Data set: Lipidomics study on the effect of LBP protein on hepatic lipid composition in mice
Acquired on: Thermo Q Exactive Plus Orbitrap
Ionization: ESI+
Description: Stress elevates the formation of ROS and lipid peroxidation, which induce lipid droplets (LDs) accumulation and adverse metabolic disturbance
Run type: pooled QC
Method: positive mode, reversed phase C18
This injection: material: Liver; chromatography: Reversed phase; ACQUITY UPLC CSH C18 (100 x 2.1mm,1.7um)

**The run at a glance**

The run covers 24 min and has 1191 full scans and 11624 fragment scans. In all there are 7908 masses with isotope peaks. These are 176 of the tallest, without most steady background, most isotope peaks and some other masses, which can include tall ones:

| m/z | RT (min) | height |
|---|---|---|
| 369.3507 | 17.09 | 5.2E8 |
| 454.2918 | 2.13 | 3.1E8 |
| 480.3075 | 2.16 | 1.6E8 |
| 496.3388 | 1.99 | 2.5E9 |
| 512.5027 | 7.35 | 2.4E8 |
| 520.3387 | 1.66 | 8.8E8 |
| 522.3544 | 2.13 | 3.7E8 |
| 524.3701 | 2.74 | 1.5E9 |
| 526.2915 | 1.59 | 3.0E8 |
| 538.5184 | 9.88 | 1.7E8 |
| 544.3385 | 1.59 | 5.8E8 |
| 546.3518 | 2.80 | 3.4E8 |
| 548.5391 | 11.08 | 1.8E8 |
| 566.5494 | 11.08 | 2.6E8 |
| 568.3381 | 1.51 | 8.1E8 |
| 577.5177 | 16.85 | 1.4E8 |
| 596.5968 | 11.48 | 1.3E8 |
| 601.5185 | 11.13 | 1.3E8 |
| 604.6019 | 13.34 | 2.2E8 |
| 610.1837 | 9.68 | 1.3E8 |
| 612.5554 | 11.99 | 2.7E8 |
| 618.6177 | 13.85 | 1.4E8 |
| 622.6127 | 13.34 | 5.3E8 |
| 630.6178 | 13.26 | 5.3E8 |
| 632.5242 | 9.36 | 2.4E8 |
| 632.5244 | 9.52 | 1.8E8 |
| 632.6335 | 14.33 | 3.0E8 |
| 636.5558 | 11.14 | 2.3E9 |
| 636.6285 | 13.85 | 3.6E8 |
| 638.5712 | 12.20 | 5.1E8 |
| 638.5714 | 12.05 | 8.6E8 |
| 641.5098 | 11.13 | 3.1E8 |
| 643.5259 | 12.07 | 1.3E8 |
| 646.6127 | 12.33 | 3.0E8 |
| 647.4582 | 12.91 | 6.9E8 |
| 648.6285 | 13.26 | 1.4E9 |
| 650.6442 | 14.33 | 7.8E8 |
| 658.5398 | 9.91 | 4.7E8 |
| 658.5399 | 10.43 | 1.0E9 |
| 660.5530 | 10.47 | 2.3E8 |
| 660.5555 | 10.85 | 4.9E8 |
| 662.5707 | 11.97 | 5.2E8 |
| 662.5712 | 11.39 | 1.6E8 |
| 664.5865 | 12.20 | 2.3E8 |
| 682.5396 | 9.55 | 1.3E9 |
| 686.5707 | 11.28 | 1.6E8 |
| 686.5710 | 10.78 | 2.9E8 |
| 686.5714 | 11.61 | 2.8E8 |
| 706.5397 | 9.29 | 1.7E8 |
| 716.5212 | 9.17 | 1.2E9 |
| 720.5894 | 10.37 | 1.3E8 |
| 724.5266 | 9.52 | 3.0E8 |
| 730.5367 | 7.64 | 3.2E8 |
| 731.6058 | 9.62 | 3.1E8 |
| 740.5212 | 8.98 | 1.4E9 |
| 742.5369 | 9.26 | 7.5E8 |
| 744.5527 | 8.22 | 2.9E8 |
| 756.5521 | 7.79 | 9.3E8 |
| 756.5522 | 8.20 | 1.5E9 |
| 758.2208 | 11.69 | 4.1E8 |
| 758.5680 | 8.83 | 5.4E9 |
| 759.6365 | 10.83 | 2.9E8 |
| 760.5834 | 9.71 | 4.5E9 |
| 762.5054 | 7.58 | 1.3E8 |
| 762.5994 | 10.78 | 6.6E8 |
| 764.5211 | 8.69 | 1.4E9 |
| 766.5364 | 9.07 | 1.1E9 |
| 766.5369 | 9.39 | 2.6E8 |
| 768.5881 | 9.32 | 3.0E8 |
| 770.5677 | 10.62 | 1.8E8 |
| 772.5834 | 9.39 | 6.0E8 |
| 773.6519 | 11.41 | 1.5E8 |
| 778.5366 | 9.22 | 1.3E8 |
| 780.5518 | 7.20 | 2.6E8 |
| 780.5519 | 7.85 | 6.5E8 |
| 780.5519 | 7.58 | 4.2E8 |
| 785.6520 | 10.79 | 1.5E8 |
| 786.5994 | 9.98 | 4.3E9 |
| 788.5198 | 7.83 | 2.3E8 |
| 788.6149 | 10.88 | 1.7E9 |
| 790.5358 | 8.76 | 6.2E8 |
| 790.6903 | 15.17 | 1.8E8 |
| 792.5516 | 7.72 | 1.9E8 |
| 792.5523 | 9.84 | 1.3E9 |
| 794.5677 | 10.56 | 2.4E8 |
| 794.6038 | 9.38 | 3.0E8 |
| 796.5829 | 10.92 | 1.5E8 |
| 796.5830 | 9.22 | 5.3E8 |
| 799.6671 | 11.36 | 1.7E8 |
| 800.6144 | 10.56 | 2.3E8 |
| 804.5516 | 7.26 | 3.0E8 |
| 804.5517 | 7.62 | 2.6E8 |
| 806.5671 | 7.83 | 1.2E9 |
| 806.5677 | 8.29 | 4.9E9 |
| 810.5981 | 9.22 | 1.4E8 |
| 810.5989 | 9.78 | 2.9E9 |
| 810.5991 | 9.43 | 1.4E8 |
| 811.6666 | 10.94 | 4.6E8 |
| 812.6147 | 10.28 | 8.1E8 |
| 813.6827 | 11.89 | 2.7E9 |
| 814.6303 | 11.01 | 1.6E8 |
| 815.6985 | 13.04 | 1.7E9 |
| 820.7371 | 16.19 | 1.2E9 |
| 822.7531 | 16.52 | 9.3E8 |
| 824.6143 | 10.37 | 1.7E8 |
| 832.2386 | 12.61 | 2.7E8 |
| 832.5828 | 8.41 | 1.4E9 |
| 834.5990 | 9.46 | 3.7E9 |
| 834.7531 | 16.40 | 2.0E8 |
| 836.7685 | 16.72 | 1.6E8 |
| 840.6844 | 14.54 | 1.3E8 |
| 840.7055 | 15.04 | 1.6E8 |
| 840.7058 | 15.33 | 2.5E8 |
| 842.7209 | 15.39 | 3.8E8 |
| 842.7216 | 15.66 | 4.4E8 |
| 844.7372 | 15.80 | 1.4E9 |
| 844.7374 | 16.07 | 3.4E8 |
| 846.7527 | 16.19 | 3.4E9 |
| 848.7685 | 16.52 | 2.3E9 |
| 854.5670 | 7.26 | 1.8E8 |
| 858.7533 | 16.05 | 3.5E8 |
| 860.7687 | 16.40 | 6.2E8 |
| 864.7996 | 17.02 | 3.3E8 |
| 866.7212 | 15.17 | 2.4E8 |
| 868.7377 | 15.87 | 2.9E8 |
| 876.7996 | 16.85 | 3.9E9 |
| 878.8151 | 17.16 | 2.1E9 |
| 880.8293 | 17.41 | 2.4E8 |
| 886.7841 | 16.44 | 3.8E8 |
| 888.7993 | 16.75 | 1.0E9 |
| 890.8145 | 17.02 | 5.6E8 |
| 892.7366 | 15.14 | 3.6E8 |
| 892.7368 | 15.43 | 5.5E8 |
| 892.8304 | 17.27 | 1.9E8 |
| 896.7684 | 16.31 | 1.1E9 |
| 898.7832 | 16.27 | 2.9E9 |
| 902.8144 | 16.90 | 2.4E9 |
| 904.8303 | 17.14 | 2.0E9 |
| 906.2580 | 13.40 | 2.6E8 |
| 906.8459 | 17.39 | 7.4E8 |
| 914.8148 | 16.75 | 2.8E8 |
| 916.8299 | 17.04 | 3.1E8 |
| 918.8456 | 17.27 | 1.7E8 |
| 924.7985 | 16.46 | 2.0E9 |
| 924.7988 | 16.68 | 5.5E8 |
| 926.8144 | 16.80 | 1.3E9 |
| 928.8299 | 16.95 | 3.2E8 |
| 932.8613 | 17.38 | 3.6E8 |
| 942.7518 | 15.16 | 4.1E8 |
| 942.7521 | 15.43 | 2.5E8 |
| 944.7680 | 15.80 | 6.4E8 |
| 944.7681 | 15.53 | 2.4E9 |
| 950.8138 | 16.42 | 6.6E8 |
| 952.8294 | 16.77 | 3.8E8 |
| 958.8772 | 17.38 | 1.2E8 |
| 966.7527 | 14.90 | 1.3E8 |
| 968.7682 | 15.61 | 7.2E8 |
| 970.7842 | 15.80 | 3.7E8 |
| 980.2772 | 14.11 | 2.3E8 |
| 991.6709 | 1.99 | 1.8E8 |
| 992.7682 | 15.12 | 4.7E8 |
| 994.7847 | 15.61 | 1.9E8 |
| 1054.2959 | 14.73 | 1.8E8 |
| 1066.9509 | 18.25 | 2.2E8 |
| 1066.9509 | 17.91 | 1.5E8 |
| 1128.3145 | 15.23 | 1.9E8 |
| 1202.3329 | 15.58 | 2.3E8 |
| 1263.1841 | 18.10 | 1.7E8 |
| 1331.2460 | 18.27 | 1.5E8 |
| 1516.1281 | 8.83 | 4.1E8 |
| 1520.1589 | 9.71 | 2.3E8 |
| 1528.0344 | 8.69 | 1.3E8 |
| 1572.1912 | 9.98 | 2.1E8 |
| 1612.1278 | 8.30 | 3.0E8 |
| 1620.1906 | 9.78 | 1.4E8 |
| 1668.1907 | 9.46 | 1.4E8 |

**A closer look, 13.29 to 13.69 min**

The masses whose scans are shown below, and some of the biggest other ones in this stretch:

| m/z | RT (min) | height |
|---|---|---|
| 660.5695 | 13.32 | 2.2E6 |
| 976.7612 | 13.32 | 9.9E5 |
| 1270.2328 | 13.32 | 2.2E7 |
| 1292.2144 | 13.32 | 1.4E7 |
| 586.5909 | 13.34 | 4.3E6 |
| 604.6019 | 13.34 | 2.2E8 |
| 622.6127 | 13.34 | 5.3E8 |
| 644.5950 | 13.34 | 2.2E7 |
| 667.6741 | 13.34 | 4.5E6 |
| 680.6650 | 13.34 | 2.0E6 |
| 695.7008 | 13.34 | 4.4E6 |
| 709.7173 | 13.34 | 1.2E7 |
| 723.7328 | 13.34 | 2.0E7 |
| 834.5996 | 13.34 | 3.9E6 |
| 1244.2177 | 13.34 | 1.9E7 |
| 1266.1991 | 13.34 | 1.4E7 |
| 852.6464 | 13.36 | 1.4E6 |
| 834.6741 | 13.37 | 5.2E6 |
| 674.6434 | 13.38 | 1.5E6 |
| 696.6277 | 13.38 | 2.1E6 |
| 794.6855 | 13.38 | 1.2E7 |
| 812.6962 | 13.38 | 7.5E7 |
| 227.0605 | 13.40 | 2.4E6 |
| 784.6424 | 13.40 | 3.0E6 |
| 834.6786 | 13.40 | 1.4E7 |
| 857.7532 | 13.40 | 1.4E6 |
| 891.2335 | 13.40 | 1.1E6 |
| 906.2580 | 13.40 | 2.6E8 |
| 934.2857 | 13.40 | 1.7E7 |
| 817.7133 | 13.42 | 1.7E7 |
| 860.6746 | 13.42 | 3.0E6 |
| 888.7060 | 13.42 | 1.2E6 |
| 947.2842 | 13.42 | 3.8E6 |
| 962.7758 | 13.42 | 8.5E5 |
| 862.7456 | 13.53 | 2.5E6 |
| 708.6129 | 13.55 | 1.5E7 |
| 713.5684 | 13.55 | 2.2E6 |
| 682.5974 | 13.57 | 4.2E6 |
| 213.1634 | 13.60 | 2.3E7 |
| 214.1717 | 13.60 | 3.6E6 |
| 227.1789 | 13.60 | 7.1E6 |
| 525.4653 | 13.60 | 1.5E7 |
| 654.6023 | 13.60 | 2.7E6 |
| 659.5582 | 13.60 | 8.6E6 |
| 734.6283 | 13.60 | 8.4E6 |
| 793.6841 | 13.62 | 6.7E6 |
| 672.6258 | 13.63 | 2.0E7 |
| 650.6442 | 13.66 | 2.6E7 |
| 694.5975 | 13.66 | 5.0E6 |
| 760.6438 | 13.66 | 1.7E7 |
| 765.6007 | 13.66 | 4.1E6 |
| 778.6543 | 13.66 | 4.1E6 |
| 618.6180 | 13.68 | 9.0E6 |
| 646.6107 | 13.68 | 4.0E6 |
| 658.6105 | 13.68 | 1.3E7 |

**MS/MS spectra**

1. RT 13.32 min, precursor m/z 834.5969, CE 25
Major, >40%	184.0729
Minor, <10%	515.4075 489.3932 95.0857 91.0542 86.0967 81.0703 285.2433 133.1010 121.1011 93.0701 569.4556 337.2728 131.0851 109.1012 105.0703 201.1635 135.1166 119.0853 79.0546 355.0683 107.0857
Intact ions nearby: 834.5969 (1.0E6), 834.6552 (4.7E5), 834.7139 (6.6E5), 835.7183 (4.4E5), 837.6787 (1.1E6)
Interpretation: Likely the lipid PC 40:6 (C48H84NO8P, [M+H]+). Confidence 0.83. The spectrum may be mixed.
Peaks:
  81.0703: C6H9+
  86.0967: C5H12N+
  91.0542: C7H7+
  95.0857: C7H11+
  184.0729: C5H15NO4P+
  489.3932: C31H53O4+

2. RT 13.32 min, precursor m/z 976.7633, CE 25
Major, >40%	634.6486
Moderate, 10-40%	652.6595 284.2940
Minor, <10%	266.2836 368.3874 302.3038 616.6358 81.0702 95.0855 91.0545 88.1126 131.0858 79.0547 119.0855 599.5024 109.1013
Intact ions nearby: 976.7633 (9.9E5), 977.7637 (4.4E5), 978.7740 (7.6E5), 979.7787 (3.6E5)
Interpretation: Tentatively the lipid Hex2Cer 42:0;O2 (C54H105NO13, [M+H]+). Confidence 0.58.
Peaks:
  81.0702: C6H9+
  266.2836: C18H36N+
  634.6486: C42H84NO2+
  652.6595: C42H86NO3+

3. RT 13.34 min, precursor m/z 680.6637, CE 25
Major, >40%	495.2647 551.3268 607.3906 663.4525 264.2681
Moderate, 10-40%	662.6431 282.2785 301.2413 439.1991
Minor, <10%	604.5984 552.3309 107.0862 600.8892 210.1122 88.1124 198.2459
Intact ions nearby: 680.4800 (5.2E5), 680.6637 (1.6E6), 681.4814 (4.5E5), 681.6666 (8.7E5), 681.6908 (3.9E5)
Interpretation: Fragments with one fitting formula: 107.0862 C8H11+, 88.1124 C5H14N+.

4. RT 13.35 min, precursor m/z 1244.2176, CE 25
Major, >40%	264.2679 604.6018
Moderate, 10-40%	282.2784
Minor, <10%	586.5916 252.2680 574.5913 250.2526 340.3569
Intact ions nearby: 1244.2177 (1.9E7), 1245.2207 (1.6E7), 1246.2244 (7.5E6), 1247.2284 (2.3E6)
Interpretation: Ion formula C80H159N2O6+; adduct and structure open.

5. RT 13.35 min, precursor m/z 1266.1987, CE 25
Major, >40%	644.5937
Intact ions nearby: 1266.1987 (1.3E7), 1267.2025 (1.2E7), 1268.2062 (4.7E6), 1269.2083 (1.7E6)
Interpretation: Ion formula C80H158N2NaO6+; adduct and structure open. This ion alone may not settle the call. Much of the strong signal is not assigned to this ion.

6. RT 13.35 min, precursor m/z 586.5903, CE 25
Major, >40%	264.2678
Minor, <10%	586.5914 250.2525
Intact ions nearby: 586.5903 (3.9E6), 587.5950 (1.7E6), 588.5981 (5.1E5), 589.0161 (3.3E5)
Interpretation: Ion formula probably C40H76NO+. This ion alone may not settle the call.

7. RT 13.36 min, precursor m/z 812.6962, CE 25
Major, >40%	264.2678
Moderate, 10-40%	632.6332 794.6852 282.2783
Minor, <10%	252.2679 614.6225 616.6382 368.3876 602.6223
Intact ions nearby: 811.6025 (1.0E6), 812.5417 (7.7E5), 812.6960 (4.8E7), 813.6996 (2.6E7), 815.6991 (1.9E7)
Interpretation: The fragments point to hexosylceramide: HexCer 18:1;O2/24:0, C48H93NO8, [M+H]+.
Peaks:
  614.6225: C42H80NO+
  632.6332: C42H82NO2+
  794.6852: C48H92NO7+ (loss of H2O)

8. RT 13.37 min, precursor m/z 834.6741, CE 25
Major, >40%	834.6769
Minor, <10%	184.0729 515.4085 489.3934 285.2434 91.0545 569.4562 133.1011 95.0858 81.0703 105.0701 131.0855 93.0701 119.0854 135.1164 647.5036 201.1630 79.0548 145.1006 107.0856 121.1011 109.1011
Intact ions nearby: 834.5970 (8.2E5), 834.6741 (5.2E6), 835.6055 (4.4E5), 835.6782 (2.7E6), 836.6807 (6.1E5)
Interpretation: Fragments with one fitting formula: 135.1164 C10H15+, 133.1011 C10H13+, 131.0855 C10H11+, 121.1011 C9H13+, 119.0854 C9H11+, 109.1011 C8H13+, 107.0856 C8H11+, 105.0701 C8H9+, 95.0858 C7H11+, 93.0701 C7H9+, 91.0545 C7H7+, 81.0703 C6H9+, 79.0548 C6H7+.

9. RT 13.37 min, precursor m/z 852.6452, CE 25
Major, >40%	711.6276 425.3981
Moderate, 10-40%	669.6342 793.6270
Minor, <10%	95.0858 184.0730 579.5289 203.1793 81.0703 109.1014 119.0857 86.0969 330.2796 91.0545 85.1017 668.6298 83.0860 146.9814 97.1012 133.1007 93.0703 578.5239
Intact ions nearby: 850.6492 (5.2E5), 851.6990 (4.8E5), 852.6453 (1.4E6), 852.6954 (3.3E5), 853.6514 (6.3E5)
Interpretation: Ion formula C49H91NO8P+; adduct and structure open. Confidence 0.99. Likely class: Glycerophospholipids.
Peaks:
  81.0703: C6H9+
  85.1017: C6H13+
  86.0969: C5H12N+
  91.0545: C7H7+
  95.0858: C7H11+
  109.1014: C8H13+
  119.0857: C9H11+
  184.0730: C5H15NO4P+
  203.1793: C15H23+
  330.2796: C22H36NO+
  425.3981: C27H53O3+
  669.6342: C42H86O3P+
  711.6276: C47H83O4+

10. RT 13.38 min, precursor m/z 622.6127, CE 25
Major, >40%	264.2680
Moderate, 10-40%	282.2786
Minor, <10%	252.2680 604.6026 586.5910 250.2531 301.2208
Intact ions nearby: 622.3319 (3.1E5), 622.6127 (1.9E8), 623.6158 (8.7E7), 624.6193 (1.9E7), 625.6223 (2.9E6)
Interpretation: Level 3: Cer 18:1;O2/22:0 | C40H79NO3 | [M+H]+. Double-bond positions are not determined.
Peaks:
  252.2680: C17H34N+
  264.2680: C18H34N+
  282.2786: C18H36NO+
  604.6026: C40H78NO2+ (loss of H2O)

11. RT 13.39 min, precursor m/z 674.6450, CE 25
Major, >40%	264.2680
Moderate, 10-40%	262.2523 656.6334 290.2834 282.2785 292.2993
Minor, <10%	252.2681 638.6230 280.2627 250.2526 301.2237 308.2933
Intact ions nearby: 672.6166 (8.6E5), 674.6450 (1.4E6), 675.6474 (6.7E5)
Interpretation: [M+H]+ of Cer 44:3;O2, C44H83NO3 (rule-based lipid annotation).
Peaks:
  252.2681: C17H34N+
  262.2523: C18H32N+
  264.2680: C18H34N+
  292.2993: C20H38N+
  638.6230: C44H80NO+ (loss of 2 H2O)
  656.6334: C44H82NO2+ (loss of H2O)

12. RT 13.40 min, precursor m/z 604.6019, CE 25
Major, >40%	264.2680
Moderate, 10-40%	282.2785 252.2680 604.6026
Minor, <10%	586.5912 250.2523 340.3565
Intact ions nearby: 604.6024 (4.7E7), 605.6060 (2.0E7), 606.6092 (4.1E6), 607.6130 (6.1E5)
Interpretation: Comes out with scan 10, and the two masses fit one molecule, C40H79NO3, as [M+H]+ there and [M+H-H2O]+ here. The ion is then C40H78NO2+.
Peaks:
  252.2680: C17H34N+
  264.2680: C18H34N+
  282.2785: C18H36NO+
  604.6026: C40H78NO2+ (precursor)

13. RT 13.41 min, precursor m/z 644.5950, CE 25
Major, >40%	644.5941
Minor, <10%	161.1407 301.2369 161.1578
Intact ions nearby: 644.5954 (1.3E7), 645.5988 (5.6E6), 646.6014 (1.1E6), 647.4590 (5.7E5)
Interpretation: Elutes with scan 10, and together they fit one molecule, C40H79NO3, as [M+H]+ there and [M+Na]+ here. Tentatively the lipid Cer 40:1;O2 (C40H79NO3, [M+Na]+). This ion alone may not settle the call. Confidence 0.51.

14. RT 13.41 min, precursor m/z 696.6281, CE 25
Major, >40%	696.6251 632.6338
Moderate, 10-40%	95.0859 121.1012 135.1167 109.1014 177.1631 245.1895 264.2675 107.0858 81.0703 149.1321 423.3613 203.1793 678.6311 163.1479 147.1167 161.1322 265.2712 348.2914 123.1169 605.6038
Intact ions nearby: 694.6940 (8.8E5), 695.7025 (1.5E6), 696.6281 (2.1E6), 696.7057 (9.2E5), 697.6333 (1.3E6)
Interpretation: Elutes with scan 11, and together they fit one molecule, C44H83NO3, as [M+H]+ there and [M+Na]+ here. So this ion is probably C44H83NNaO3+.
Peaks:
  81.0703: C6H9+
  95.0859: C7H11+
  107.0858: C8H11+
  109.1014: C8H13+
  121.1012: C9H13+
  123.1169: C9H15+
  135.1167: C10H15+
  147.1167: C11H15+
  149.1321: C11H17+
  161.1322: C12H17+
  163.1479: C12H19+
  203.1793: C15H23+
  245.1895: C17H25O+
  264.2675: C16H35NNa+
  348.2914: C22H38NO2+
  423.3613: C28H48NaO+
  605.6038: C44H77+
  696.6251: C44H83NNaO3+ (precursor)

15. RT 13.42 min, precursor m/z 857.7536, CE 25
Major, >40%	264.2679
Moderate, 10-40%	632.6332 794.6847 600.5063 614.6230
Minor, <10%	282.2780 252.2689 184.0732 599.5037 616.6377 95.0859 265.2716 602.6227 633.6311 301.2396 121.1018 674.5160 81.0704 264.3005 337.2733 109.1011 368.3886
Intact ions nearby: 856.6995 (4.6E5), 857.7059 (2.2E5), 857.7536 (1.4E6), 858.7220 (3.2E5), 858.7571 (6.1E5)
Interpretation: Ion formula C50H101N2O8+; adduct and structure open.

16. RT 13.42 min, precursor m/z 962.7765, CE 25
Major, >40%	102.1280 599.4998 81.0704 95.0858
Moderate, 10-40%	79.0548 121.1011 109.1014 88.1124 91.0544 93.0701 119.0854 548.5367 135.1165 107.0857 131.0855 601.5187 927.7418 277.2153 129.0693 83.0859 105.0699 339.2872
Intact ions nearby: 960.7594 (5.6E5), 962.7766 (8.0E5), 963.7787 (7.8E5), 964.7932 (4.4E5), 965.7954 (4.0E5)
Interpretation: Ion formula probably C59H105NNaO7+. This ion alone may not settle the call. Confidence 0.86.
Peaks:
  79.0548: C6H7+
  81.0704: C6H9+
  83.0859: C6H11+
  88.1124: C5H14N+
  91.0544: C7H7+
  93.0701: C7H9+
  95.0858: C7H11+
  102.1280: C6H16N+
  105.0699: C8H9+
  107.0857: C8H11+
  109.1014: C8H13+
  119.0854: C9H11+
  121.1011: C9H13+
  129.0693: C10H9+
  131.0855: C10H11+
  135.1165: C10H15+
  277.2153: C16H30NaO2+
  339.2872: C19H40NaO3+
  548.5367: C34H71NNaO2+
  599.4998: C37H68NaO4+

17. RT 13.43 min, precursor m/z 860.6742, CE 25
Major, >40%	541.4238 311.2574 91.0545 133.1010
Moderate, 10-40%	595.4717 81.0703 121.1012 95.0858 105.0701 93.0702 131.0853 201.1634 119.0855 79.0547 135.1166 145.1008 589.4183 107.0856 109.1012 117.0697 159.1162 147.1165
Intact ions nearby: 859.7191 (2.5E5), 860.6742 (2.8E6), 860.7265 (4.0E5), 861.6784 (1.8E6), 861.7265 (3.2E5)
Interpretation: Ion formula C55H90NO6+; adduct and structure open. Confidence 1.00. Likely class: Glycerolipids.
Peaks:
  79.0547: C6H7+
  81.0703: C6H9+
  91.0545: C7H7+
  93.0702: C7H9+
  95.0858: C7H11+
  105.0701: C8H9+
  107.0856: C8H11+
  109.1012: C8H13+
  117.0697: C9H9+
  119.0855: C9H11+
  121.1012: C9H13+
  131.0853: C10H11+
  133.1010: C10H13+
  135.1166: C10H15+
  145.1008: C11H13+
  147.1165: C11H15+
  159.1162: C12H15+
  201.1634: C15H21+
  311.2574: C19H35O3+
  595.4717: C39H63O4+

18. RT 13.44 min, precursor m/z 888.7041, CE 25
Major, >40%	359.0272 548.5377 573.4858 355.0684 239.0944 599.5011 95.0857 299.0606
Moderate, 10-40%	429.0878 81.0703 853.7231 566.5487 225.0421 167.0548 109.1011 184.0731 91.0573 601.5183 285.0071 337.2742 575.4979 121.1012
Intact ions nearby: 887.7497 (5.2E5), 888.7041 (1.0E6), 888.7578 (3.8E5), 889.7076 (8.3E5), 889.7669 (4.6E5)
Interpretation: Fragments with one fitting formula: 121.1012 C9H13+, 109.1011 C8H13+, 95.0857 C7H11+, 81.0703 C6H9+.

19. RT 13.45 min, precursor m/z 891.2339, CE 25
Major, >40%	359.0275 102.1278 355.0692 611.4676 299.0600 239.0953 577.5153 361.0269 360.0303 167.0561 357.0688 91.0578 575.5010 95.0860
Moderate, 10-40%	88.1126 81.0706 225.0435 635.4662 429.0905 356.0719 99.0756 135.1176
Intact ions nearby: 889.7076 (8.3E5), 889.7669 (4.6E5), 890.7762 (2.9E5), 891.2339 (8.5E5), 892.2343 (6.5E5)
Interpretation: Fragments with one fitting formula: 135.1176 C10H15+, 102.1278 C6H16N+, 95.0860 C7H11+, 88.1126 C5H14N+, 81.0706 C6H9+.

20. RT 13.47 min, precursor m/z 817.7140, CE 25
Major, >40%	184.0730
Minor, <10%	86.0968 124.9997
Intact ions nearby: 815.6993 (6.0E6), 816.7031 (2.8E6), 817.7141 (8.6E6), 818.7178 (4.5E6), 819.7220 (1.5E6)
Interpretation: Likely formula C47H97N2O6P ([M+H]+, ion C47H98N2O6P+). Confidence 0.89. Likely class: Sphingolipids.
Peaks:
  184.0730: C5H15NO4P+

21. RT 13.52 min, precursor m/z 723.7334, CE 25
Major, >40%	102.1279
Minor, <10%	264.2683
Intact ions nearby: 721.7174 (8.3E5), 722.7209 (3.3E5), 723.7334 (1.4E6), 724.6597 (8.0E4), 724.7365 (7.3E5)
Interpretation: Fragments with one fitting formula: 102.1279 C6H16N+. Ranked ion formulas (unconfirmed): C46H95N2O3+ 0.88. Top candidate: [M+H]+ of C46H94N2O3.

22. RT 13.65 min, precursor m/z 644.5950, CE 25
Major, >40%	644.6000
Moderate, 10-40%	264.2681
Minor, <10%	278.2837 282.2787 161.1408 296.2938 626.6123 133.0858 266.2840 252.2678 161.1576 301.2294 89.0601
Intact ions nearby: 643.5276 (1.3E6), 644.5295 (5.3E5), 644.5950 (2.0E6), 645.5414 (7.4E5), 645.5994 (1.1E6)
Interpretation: This mass peaks at the same time as that of scan 10, and together they fit one molecule, C40H79NO3, as [M+H]+ there and [M+Na]+ here. Tentatively the lipid Cer 40:1;O2 (C40H79NO3, [M+Na]+). This scan alone may not settle the call. Confidence 0.68.
Peaks:
  264.2681: C18H34N+
  266.2840: C18H36N+
  282.2787: C18H36NO+
  644.6000: C40H79NNaO3+ (precursor)

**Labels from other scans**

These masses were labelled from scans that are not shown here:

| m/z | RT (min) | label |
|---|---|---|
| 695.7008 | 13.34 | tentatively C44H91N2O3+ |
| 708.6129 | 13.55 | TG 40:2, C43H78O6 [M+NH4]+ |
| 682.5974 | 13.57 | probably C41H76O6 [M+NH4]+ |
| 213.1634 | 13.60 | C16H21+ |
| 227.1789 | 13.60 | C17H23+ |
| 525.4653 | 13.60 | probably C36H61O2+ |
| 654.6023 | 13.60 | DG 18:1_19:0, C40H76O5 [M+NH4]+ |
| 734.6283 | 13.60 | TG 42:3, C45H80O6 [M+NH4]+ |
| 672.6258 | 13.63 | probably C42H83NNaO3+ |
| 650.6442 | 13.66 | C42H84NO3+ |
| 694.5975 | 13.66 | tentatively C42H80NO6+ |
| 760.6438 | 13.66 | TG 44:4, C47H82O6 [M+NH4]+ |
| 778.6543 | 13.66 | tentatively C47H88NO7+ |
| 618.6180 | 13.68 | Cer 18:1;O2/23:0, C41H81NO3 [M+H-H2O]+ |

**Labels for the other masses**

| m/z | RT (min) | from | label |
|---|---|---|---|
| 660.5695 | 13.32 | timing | probably [M+K]+ of the molecule that gives 622.6127 (Cer 18:1;O2/22:0) |
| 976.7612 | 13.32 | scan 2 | tentatively Hex2Cer 42:0;O2, C54H105NO13 [M+H]+ |
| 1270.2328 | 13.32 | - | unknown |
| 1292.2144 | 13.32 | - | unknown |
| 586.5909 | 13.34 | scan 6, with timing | probably [M+H-2H2O]+ of the molecule that gives 622.6127 (Cer 18:1;O2/22:0) |
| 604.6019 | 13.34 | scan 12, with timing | probably [M+H-H2O]+ of the molecule that gives 622.6127 (Cer 18:1;O2/22:0) |
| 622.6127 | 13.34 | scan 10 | Cer 18:1;O2/22:0, C40H79NO3 [M+H]+ |
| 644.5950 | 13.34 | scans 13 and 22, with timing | probably [M+Na]+ of the molecule that gives 622.6127 (Cer 18:1;O2/22:0) |
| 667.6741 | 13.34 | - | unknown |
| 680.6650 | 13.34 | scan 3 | unknown |
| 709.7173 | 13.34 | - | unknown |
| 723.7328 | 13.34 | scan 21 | unknown |
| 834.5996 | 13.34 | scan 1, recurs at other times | likely PC 40:6, C48H84NO8P [M+H]+ (the spectrum may be mixed) (perhaps background, or a peak's tail) |
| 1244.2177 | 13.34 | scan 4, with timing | probably [2M+H]+ of the molecule that gives 622.6127 (Cer 18:1;O2/22:0) |
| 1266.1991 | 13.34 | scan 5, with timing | probably [2M+Na]+ of the molecule that gives 622.6127 (Cer 18:1;O2/22:0) |
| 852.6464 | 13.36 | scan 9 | C49H91NO8P+ |
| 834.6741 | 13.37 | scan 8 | unknown |
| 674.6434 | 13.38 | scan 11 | Cer 44:3;O2, C44H83NO3 [M+H]+ |
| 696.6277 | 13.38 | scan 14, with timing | probably [M+Na]+ of the molecule that gives 674.6434 (Cer 44:3;O2) |
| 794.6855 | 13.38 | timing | probably [M+H-H2O]+ of the molecule that gives 812.6962 (HexCer 18:1;O2/24:0) |
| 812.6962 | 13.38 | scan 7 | HexCer 18:1;O2/24:0, C48H93NO8 [M+H]+ |
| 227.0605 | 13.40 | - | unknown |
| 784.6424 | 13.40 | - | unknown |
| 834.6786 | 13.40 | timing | probably [M+Na]+ of the molecule that gives 812.6962 (HexCer 18:1;O2/24:0) |
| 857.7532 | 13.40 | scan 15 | probably C50H101N2O8+ |
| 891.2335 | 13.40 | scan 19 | unknown |
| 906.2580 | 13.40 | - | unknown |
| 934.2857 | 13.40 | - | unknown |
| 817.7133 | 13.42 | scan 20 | probably C47H97N2O6P [M+H]+ |
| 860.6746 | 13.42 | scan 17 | C55H90NO6+ |
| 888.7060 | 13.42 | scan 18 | unknown |
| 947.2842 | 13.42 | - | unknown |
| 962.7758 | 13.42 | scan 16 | tentatively C59H105NNaO7+ |
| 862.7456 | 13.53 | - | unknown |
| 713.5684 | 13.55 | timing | probably [M+Na]+ of the molecule that gives 708.6129 (TG 40:2) |
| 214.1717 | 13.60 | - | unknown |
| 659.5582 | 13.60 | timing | probably [M+Na]+ of the molecule that gives 654.6023 (DG 18:1_19:0) |
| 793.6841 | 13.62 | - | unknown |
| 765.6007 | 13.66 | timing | probably [M+Na]+ of the molecule that gives 760.6438 (TG 44:4) |
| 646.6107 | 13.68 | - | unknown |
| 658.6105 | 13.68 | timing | probably [M+Na]+ of the molecule that gives 618.6180 (Cer 18:1;O2/23:0) |

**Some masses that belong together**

- At 13.34 min, 7 masses probably come from one molecule, Cer 18:1;O2/22:0 (C40H79NO3): 622.6127 [M+H]+, 644.5950 [M+Na]+, 660.5695 [M+K]+, 604.6019 [M+H-H2O]+, 586.5909 [M+H-2H2O]+, 1244.2177 [2M+H]+ and 1266.1991 [2M+Na]+.
- At 13.38 min, 3 masses probably come from one molecule, HexCer 18:1;O2/24:0 (C48H93NO8): 812.6962 [M+H]+, 834.6786 [M+Na]+ and 794.6855 [M+H-H2O]+.
- At 13.38 min, 2 masses probably come from one molecule, Cer 44:3;O2 (C44H83NO3): 674.6434 [M+H]+ and 696.6277 [M+Na]+.
- At 13.55 min, 2 masses probably come from one molecule, TG 40:2 (C43H78O6): 708.6129 [M+NH4]+ and 713.5684 [M+Na]+.
- At 13.60 min, 2 masses probably come from one molecule, DG 18:1_19:0 (C40H76O5): 654.6023 [M+NH4]+ and 659.5582 [M+Na]+.
- At 13.66 min, 2 masses probably come from one molecule, TG 44:4 (C47H82O6): 760.6438 [M+NH4]+ and 765.6007 [M+Na]+.
- At 13.68 min, 2 masses probably come from one molecule, Cer 18:1;O2/23:0 (C41H81NO3): 618.6180 [M+H-H2O]+ and 658.6105 [M+Na]+.